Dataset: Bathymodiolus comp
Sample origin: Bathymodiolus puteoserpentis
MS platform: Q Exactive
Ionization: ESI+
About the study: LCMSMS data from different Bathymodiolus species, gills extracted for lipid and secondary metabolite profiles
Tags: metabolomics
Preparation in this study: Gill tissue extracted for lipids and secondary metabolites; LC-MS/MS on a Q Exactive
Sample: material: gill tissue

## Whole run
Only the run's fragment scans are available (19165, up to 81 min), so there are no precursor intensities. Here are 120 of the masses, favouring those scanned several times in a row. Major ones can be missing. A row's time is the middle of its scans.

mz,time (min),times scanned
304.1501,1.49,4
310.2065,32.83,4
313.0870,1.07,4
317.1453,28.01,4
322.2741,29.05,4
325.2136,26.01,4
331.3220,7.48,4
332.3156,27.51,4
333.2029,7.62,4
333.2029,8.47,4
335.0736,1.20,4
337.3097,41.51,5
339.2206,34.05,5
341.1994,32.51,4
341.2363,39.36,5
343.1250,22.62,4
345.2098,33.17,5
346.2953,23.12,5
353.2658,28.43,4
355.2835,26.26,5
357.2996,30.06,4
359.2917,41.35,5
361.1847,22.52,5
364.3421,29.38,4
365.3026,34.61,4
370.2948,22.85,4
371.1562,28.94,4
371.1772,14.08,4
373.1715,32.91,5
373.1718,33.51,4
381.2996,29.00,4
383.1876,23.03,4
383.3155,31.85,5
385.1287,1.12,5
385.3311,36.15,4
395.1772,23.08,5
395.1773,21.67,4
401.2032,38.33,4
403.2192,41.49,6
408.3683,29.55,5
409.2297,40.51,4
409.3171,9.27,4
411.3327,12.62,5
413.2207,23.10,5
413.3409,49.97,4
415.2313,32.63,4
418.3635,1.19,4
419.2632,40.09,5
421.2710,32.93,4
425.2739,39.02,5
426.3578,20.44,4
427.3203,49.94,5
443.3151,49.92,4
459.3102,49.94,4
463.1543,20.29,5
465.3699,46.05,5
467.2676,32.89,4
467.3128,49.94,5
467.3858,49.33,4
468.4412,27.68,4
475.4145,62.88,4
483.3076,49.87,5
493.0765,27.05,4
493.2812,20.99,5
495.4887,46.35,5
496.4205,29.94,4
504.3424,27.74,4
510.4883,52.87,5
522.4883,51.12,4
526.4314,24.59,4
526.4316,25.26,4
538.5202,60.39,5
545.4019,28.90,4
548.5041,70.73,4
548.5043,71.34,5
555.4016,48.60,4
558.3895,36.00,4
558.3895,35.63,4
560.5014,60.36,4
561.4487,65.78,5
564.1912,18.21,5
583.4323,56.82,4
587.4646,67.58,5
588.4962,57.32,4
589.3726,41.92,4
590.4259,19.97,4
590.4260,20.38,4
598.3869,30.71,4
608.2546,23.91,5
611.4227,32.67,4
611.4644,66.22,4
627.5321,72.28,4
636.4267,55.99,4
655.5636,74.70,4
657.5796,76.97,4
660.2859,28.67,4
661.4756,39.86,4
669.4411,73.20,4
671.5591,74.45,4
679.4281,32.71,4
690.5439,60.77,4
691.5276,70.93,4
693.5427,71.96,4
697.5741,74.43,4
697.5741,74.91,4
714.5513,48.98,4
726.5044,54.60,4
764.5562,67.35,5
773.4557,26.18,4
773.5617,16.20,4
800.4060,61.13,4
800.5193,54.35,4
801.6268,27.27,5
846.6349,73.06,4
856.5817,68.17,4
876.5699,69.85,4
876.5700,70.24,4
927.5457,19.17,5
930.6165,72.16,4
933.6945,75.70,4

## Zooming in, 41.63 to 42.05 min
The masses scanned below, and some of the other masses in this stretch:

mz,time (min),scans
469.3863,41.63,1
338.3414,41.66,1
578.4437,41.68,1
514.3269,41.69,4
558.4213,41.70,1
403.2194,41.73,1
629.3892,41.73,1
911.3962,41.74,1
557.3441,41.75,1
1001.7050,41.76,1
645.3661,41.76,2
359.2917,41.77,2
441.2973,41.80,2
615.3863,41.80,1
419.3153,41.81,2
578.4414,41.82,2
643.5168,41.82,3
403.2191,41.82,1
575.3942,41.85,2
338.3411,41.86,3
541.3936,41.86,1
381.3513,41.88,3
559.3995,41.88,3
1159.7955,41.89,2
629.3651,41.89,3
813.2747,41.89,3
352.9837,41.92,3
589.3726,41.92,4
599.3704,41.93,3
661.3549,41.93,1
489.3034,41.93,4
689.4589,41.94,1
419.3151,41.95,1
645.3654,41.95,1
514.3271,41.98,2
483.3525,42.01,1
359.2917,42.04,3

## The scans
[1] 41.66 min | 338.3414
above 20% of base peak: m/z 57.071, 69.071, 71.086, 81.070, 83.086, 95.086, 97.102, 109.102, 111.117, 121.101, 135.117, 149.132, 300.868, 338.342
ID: Lipid FA 22:1 amide (C22H43NO, [M+H]+), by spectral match. Class: fatty acid amide.
Peak assignments:
  57.071 C4H9+
  69.071 C5H9+
  71.086 C5H11+
  81.070 C6H9+
  83.086 C6H11+
  95.086 C7H11+
  97.102 C7H13+
  109.102 C8H13+
  111.117 C8H15+
  121.101 C9H13+
  135.117 C10H15+
  149.132 C11H17+
  338.342 precursor

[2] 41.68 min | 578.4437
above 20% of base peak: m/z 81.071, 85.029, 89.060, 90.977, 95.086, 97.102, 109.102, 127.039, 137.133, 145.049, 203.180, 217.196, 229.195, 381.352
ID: Ion C34H60NO6+, likely [M+NH4]+ of C34H56O6; structure open. Confidence 0.96. Likely class: Steroids and steroid derivatives.
Peak assignments:
  81.071 C6H9+
  85.029 C4H5O2+
  95.086 C7H11+
  97.102 C7H13+
  109.102 C8H13+
  127.039 C6H7O3+
  137.133 C10H17+
  145.049 C6H9O4+
  203.180 C15H23+
  217.196 C16H25+
  229.195 C17H25+
  381.352 C28H45+

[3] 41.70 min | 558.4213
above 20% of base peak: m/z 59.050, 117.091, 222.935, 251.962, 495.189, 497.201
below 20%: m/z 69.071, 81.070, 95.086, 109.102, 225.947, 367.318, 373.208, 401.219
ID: PPG (9), CC(O)COC(C)COC(C)COC(C)COC(C)COC(C)COC(C)COC(C)COC(C)CO or a close isomer (C27H56O10, [M+NH4]+). Confidence 0.90. Likely class: Organooxygen compounds.
Possible structures for C27H56O10 [M+NH4]+ (probability):
  PPG (9), CC(O)COC(C)COC(C)COC(C)COC(C)COC(C)COC(C)COC(C)COC(C)CO (0.46)
  something else (0.54)
Peak assignments:
  59.050 C3H7O+
  69.071 C5H9+
  81.070 C6H9+
  95.086 C7H11+
  109.102 C8H13+
  117.091 C6H13O2+
  373.208 C15H33O10+

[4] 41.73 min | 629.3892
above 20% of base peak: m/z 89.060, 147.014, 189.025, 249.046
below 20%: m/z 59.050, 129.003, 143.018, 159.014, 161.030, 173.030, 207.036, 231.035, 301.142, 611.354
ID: Low-mass fragments fit 89.060 C4H9O2+. Often a marker: 89.060 (polyethylene glycol unit); isomers are possible. Formula: undetermined. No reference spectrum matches.

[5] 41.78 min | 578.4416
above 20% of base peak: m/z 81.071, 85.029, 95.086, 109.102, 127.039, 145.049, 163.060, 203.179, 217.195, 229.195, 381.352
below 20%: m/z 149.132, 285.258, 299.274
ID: Ion C34H60NO6+, likely [M+NH4]+ of C34H56O6; structure open. Confidence 0.99. Likely class: Steroids and steroid derivatives.
Peak assignments:
  81.071 C6H9+
  85.029 C4H5O2+
  95.086 C7H11+
  109.102 C8H13+
  127.039 C6H7O3+
  145.049 C6H9O4+
  149.132 C11H17+
  163.060 C6H11O5+
  203.179 C15H23+
  217.195 C16H25+
  229.195 C17H25+
  285.258 C21H33+
  299.274 C22H35+
  381.352 C28H45+

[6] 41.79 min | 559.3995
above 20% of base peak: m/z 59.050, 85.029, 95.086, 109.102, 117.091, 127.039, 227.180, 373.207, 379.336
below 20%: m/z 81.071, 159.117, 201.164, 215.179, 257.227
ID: Composition C34H55O6+; not identified further. Confidence 0.93. Likely class: Steroids and steroid derivatives.
Peak assignments:
  59.050 C3H7O+
  81.071 C6H9+
  85.029 C4H5O2+
  95.086 C7H11+
  109.102 C8H13+
  117.091 C6H13O2+
  127.039 C6H7O3+
  159.117 C12H15+
  201.164 C15H21+
  215.179 C16H23+
  227.180 C17H23+
  257.227 C19H29+
  379.336 C28H43+

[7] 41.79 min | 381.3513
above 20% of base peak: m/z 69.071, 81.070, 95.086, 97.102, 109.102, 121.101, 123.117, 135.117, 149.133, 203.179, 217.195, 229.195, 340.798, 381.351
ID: Composition C28H45+; not identified further. Confidence 0.98. Likely class: Steroids and steroid derivatives.
Peak assignments:
  69.071 C5H9+
  81.070 C6H9+
  95.086 C7H11+
  97.102 C7H13+
  109.102 C8H13+
  121.101 C9H13+
  123.117 C9H15+
  135.117 C10H15+
  149.133 C11H17+
  203.179 C15H23+
  217.195 C16H25+
  229.195 C17H25+
  381.351 precursor

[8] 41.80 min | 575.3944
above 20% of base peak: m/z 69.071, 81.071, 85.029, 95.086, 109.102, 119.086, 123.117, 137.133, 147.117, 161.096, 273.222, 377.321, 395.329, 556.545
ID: Ion C34H55O7+, likely [M+H]+ of C34H54O7; structure open. Confidence 0.80.
Peak assignments:
  69.071 C5H9+
  81.071 C6H9+
  85.029 C4H5O2+
  95.086 C7H11+
  109.102 C8H13+
  119.086 C9H11+
  123.117 C9H15+
  137.133 C10H17+
  147.117 C11H15+
  161.096 C11H13O+
  273.222 C19H29O+
  377.321 C28H41+

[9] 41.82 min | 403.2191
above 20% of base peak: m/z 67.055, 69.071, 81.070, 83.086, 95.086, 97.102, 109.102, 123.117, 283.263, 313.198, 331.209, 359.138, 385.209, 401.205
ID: Precursor loses H2O to 385.209. Tentative formulas, best first: C26H28FN2O+ 0.79; C17H31N4O7+ 0.12; C23H29F2N2O2+ 0.09. The first would be C26H27FN2O as [M+H]+. If C26H28FN2O+: fragments: 385.209 C26H26FN2+, 123.117 C9H15+, 109.102 C8H13+, 97.102 C7H13+, 95.086 C7H11+, 83.086 C6H11+, 81.070 C6H9+, 69.071 C5H9+, 67.055 C5H7+. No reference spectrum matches.

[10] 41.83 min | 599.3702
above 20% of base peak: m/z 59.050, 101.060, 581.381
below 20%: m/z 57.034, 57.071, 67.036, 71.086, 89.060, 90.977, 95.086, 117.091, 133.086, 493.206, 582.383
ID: Ion C34H56KO6+, likely [M+K]+ of C34H56O6; structure open. Confidence 0.91. Likely class: Steroids and steroid derivatives. Another ion of the same compound would help confirm this.
Peak assignments:
  57.034 C3H5O+
  57.071 C4H9+
  59.050 C3H7O+
  71.086 C5H11+
  95.086 C7H11+
  101.060 C5H9O2+
  117.091 C6H13O2+

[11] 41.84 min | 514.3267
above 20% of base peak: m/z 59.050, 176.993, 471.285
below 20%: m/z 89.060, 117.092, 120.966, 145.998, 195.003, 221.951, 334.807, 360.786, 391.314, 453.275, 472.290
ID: Likely the lipid LPE O-20:2 (C25H50NO6P, [M+Na]+). Confidence 0.70.
Peak assignments:
  59.050 C3H7O+
  145.998 C2H6NNaO3P+
  176.993 C3H7NaO5P+
  195.003 C3H9NaO6P+
  453.275 C23H43NaO5P+ (loss of C2H7NO)
  471.285 C23H45NaO6P+ (loss of C2H5N)

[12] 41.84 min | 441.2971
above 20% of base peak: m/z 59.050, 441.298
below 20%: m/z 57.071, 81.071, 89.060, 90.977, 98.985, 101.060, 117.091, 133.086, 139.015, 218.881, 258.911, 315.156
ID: Tentatively Diisononyl phthalate, CC(C)CCCCCCOC(=O)c1ccccc1C(=O)OCCCCCCC(C)C or a related isomer (C26H42O4, [M+Na]+). Confidence 0.56.
Peak assignments:
  57.071 C4H9+
  59.050 C3H7O+
  81.071 C6H9+
  101.060 C5H9O2+
  117.091 C6H13O2+
  441.298 precursor

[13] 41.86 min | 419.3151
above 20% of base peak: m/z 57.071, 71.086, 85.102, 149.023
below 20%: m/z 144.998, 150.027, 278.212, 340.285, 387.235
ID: Tentative formulas, best first: C26H43O4+ 0.81. The first would be C26H42O4 as [M+H]+. If C26H43O4+: assigned product ions: 149.023 C8H5O3+, 85.102 C6H13+, 71.086 C5H11+, 57.071 C4H9+. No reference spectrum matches.

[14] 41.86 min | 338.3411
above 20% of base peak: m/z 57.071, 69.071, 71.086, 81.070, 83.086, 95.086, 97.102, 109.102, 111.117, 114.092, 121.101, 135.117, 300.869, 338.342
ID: Composition C22H44NO+; not identified further. Confidence 1.00. Likely class: Fatty Acyls.
Peak assignments:
  57.071 C4H9+
  69.071 C5H9+
  71.086 C5H11+
  81.070 C6H9+
  83.086 C6H11+
  95.086 C7H11+
  97.102 C7H13+
  109.102 C8H13+
  111.117 C8H15+
  114.092 C6H12NO+
  121.101 C9H13+
  135.117 C10H15+
  338.342 precursor

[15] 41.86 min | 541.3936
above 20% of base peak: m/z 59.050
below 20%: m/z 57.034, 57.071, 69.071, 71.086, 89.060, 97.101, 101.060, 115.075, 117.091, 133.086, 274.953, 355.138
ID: Tentatively PPG (9), CC(O)COC(C)COC(C)COC(C)COC(C)COC(C)COC(C)COC(C)COC(C)CO (C27H56O10, [M+H]+). Confidence 0.62. Likely class: Organooxygen compounds.
Possible structures for C27H56O10 [M+H]+ (probability):
  PPG (9), CC(O)COC(C)COC(C)COC(C)COC(C)COC(C)COC(C)COC(C)COC(C)CO (0.62)
  something else (0.38)
Peak assignments:
  57.034 C3H5O+
  59.050 C3H7O+
  89.060 C4H9O2+
  101.060 C5H9O2+
  117.091 C6H13O2+
  133.086 C6H13O3+

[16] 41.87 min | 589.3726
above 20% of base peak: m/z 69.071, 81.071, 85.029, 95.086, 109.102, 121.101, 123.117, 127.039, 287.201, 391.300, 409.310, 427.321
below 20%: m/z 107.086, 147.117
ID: Tentative composition C34H53O8+. A better scan would help confirm this. Confidence 0.83.
Peak assignments:
  69.071 C5H9+
  81.071 C6H9+
  85.029 C4H5O2+
  95.086 C7H11+
  107.086 C8H11+
  109.102 C8H13+
  121.101 C9H13+
  123.117 C9H15+
  127.039 C6H7O3+
  147.117 C11H15+
  287.201 C19H27O2+
  391.300 C28H39O+
  409.310 C28H41O2+
  427.321 C28H43O3+

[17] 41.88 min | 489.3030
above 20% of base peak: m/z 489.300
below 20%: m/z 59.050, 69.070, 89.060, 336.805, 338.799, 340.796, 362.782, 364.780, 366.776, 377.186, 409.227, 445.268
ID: Low-mass fragments fit 89.060 C4H9O2+, 69.070 C5H9+, 59.050 C3H7O+. Often a marker: 89.060 (polyethylene glycol unit); isomers are possible. Formula: undetermined. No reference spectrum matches.

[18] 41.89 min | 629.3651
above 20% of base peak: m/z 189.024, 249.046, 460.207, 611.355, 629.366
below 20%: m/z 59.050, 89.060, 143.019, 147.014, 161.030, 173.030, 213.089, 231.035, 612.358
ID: Low-mass fragments fit 89.060 C4H9O2+. Formula: undetermined. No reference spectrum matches.

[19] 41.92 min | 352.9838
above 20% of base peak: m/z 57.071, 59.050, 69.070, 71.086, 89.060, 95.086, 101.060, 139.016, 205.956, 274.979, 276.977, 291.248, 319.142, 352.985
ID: Low-mass fragments fit 101.060 C5H9O2+, 95.086 C7H11+, 89.060 C4H9O2+, 71.086 C5H11+, 69.070 C5H9+. Often a marker: 89.060 (polyethylene glycol unit); isomers are possible. Formula: undetermined. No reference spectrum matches.

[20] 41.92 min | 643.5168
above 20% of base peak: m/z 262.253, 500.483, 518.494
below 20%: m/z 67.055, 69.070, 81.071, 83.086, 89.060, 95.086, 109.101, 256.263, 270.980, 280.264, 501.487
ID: Tentatively CCCCCCCCCC=CCCC=CC(O)C(COP(=O)(O)CCN)NC(=O)CCCCCCCCCCCCCCC or a related isomer (C36H71N2O5P, [M+H]+). Confidence 0.52. Likely class: Sphingolipids.
Possible structures for C36H71N2O5P [M+H]+ (probability):
  CCCCCCCCCC=CCCC=CC(O)C(COP(=O)(O)CCN)NC(=O)CCCCCCCCCCCCCCC (0.38)
  something else (0.62)
Peak assignments:
  67.055 C5H7+
  81.071 C6H9+
  83.086 C6H11+
  95.086 C7H11+
  109.101 C8H13+
  262.253 C18H32N+
  280.264 C18H34NO+
  500.483 C34H62NO+
  518.494 C34H64NO2+

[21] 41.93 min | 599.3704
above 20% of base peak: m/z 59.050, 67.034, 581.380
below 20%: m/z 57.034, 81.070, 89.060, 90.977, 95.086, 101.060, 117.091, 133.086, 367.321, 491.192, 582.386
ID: Ion C34H56KO6+, likely [M+K]+ of C34H56O6; structure open. Confidence 0.91. Likely class: Steroids and steroid derivatives. Another ion of the same compound would help confirm this.
Peak assignments:
  57.034 C3H5O+
  59.050 C3H7O+
  81.070 C6H9+
  95.086 C7H11+
  101.060 C5H9O2+
  117.091 C6H13O2+
  367.321 C23H43O3+

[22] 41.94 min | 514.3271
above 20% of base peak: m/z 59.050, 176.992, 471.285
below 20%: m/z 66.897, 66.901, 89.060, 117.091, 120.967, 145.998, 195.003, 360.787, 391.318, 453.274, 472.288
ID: Likely the lipid LPE O-20:2 (C25H50NO6P, [M+Na]+). Confidence 0.70.
Peak assignments:
  59.050 C3H7O+
  117.091 C6H13O2+
  145.998 C2H6NNaO3P+
  176.992 C3H7NaO5P+
  195.003 C3H9NaO6P+
  391.318 C23H44NaO3+
  471.285 C23H45NaO6P+ (loss of C2H5N)

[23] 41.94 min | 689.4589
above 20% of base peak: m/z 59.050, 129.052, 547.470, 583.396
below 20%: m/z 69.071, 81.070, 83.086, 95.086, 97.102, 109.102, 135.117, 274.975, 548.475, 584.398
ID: Low-mass fragments fit 135.117 C10H15+, 109.102 C8H13+, 97.102 C7H13+, 95.086 C7H11+, 81.070 C6H9+, 69.071 C5H9+. Formula: undetermined. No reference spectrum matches.

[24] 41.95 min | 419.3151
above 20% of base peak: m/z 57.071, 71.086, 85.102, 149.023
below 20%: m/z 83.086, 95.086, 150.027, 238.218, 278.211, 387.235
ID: Tentative formulas, best first: C26H43O4+ 0.84. The first would be C26H42O4 as [M+H]+. If C26H43O4+: fragment formulas: 149.023 C8H5O3+, 85.102 C6H13+, 71.086 C5H11+, 57.071 C4H9+. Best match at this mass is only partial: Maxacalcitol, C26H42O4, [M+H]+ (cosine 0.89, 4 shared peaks).

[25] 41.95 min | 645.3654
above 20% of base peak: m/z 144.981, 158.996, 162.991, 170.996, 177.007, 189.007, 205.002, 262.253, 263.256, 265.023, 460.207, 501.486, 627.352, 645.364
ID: Formula: undetermined. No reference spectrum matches.

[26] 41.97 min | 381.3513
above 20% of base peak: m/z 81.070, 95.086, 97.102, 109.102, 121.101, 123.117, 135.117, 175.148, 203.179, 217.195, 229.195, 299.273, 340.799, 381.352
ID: Composition C28H45+; not identified further. Confidence 0.98. Likely class: Steroids and steroid derivatives.
Peak assignments:
  81.070 C6H9+
  95.086 C7H11+
  97.102 C7H13+
  109.102 C8H13+
  121.101 C9H13+
  123.117 C9H15+
  135.117 C10H15+
  175.148 C13H19+
  203.179 C15H23+
  217.195 C16H25+
  229.195 C17H25+
  299.273 C22H35+ (loss of C6H10)
  381.352 precursor

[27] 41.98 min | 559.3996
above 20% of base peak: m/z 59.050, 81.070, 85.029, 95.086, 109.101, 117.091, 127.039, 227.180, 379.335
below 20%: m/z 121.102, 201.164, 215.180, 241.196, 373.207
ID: Composition C34H55O6+; not identified further. Confidence 0.93. Likely class: Steroids and steroid derivatives.
Peak assignments:
  59.050 C3H7O+
  81.070 C6H9+
  85.029 C4H5O2+
  95.086 C7H11+
  109.101 C8H13+
  117.091 C6H13O2+
  121.102 C9H13+
  127.039 C6H7O3+
  201.164 C15H21+
  215.180 C16H23+
  227.180 C17H23+
  241.196 C18H25+

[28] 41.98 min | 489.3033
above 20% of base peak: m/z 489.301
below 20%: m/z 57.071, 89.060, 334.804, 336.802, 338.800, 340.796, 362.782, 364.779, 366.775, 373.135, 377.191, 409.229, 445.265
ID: Low-mass fragments fit 89.060 C4H9O2+, 57.071 C4H9+. Often a marker: 89.060 (polyethylene glycol unit); isomers are possible. Formula: undetermined. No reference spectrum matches.

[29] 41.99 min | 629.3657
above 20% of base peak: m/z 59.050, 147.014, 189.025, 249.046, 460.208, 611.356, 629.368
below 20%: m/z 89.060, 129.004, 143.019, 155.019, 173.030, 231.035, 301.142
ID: Formula only (level 4): C29H57O12P, [M+H]+.
Peak assignments:
  59.050 C3H7O+
  89.060 C4H9O2+
  301.142 C11H26O7P+
  611.356 C29H56O11P+ (loss of H2O)
  629.368 precursor

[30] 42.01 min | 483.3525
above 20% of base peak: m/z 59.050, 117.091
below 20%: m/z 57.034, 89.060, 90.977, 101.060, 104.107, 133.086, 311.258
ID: [M+H]+ of C24H50O9; probably PPG (8), CC(O)COC(C)COC(C)COC(C)COC(C)COC(C)COC(C)COC(C)CO or a near isomer. Confidence 0.81. Likely class: Organooxygen compounds.
Possible structures for C24H50O9 [M+H]+ (probability):
  PPG (8), CC(O)COC(C)COC(C)COC(C)COC(C)COC(C)COC(C)COC(C)CO (0.23)
  CC(O)COC(C)COC(C)COC(C)COCC(C)OCC(C)OCC(C)OCC(C)O (0.13)
  something else (0.64)
Peak assignments:
  57.034 C3H5O+
  59.050 C3H7O+
  89.060 C4H9O2+
  101.060 C5H9O2+
  117.091 C6H13O2+
  133.086 C6H13O3+

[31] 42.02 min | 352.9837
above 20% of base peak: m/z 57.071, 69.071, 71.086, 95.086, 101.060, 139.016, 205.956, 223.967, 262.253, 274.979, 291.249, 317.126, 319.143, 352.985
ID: Low-mass fragments fit 101.060 C5H9O2+, 95.086 C7H11+, 71.086 C5H11+, 69.071 C5H9+. Formula: undetermined. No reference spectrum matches.

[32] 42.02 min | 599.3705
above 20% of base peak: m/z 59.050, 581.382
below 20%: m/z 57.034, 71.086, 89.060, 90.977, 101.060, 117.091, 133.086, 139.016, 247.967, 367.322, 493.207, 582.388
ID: Ion C34H56KO6+, likely [M+K]+ of C34H56O6; structure open. Confidence 0.91. Likely class: Steroids and steroid derivatives. Another ion of the same compound would help confirm this.
Peak assignments:
  57.034 C3H5O+
  59.050 C3H7O+
  71.086 C5H11+
  101.060 C5H9O2+
  117.091 C6H13O2+
  139.016 C5H8KO2+
  367.322 C23H43O3+

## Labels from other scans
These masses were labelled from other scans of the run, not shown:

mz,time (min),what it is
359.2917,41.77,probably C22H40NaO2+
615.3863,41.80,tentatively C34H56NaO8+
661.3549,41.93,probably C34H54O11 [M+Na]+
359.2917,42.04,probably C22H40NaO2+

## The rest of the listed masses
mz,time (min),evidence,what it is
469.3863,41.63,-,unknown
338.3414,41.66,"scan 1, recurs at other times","putatively FA 22:1 amide, C22H43NO [M+H]+, usually a lab contaminant (perhaps background, or a peak's tail)"
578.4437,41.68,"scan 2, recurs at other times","probably C34H56O6 [M+NH4]+ (perhaps background, or a peak's tail)"
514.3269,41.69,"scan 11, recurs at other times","likely LPE O-20:2, C25H50NO6P [M+Na]+ (perhaps background, or a peak's tail)"
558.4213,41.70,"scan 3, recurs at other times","PPG (9) or an isomer, C27H56O10 [M+NH4]+, usually a lab contaminant (perhaps background, or a peak's tail)"
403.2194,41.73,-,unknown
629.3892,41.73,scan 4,unknown
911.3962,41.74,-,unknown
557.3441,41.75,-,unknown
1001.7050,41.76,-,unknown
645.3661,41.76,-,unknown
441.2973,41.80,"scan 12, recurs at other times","tentatively Diisononyl phthalate or an isomer, C26H42O4 [M+Na]+, usually a lab contaminant (perhaps background, or a peak's tail)"
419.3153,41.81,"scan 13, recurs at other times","unknown (perhaps background, or a peak's tail)"
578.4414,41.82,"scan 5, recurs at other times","probably C34H56O6 [M+NH4]+ (perhaps background, or a peak's tail)"
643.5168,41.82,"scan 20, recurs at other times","tentatively CCCCCCCCCC=CCCC=CC(O)C(COP(=O)(O)CCN)NC(=O)CCCCCCCCCCCCCCC or an isomer, C36H71N2O5P [M+H]+ (perhaps background, or a peak's tail)"
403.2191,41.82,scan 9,unknown
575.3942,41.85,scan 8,probably C34H54O7 [M+H]+
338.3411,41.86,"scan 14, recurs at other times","C22H44NO+ (perhaps background, or a peak's tail)"
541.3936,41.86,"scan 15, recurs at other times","tentatively PPG (9), C27H56O10 [M+H]+, usually a lab contaminant (perhaps background, or a peak's tail)"
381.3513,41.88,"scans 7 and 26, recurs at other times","C28H45+ (perhaps background, or a peak's tail)"
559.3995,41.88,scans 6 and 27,C34H55O6+
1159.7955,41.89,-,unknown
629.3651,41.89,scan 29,probably C29H57O12P [M+H]+
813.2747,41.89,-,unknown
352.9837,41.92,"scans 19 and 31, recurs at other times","unknown (perhaps background, or a peak's tail)"
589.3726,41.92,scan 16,tentatively C34H53O8+
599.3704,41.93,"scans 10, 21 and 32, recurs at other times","probably C34H56O6 [M+K]+ (perhaps background, or a peak's tail)"
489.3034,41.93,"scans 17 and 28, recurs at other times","unknown (perhaps background, or a peak's tail)"
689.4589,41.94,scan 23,unknown
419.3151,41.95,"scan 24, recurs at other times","unknown (perhaps background, or a peak's tail)"
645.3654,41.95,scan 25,unknown
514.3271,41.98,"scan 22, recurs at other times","likely LPE O-20:2, C25H50NO6P [M+Na]+ (perhaps background, or a peak's tail)"
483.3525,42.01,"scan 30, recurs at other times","likely PPG (8) or an isomer, C24H50O9 [M+H]+, usually a lab contaminant (perhaps background, or a peak's tail)"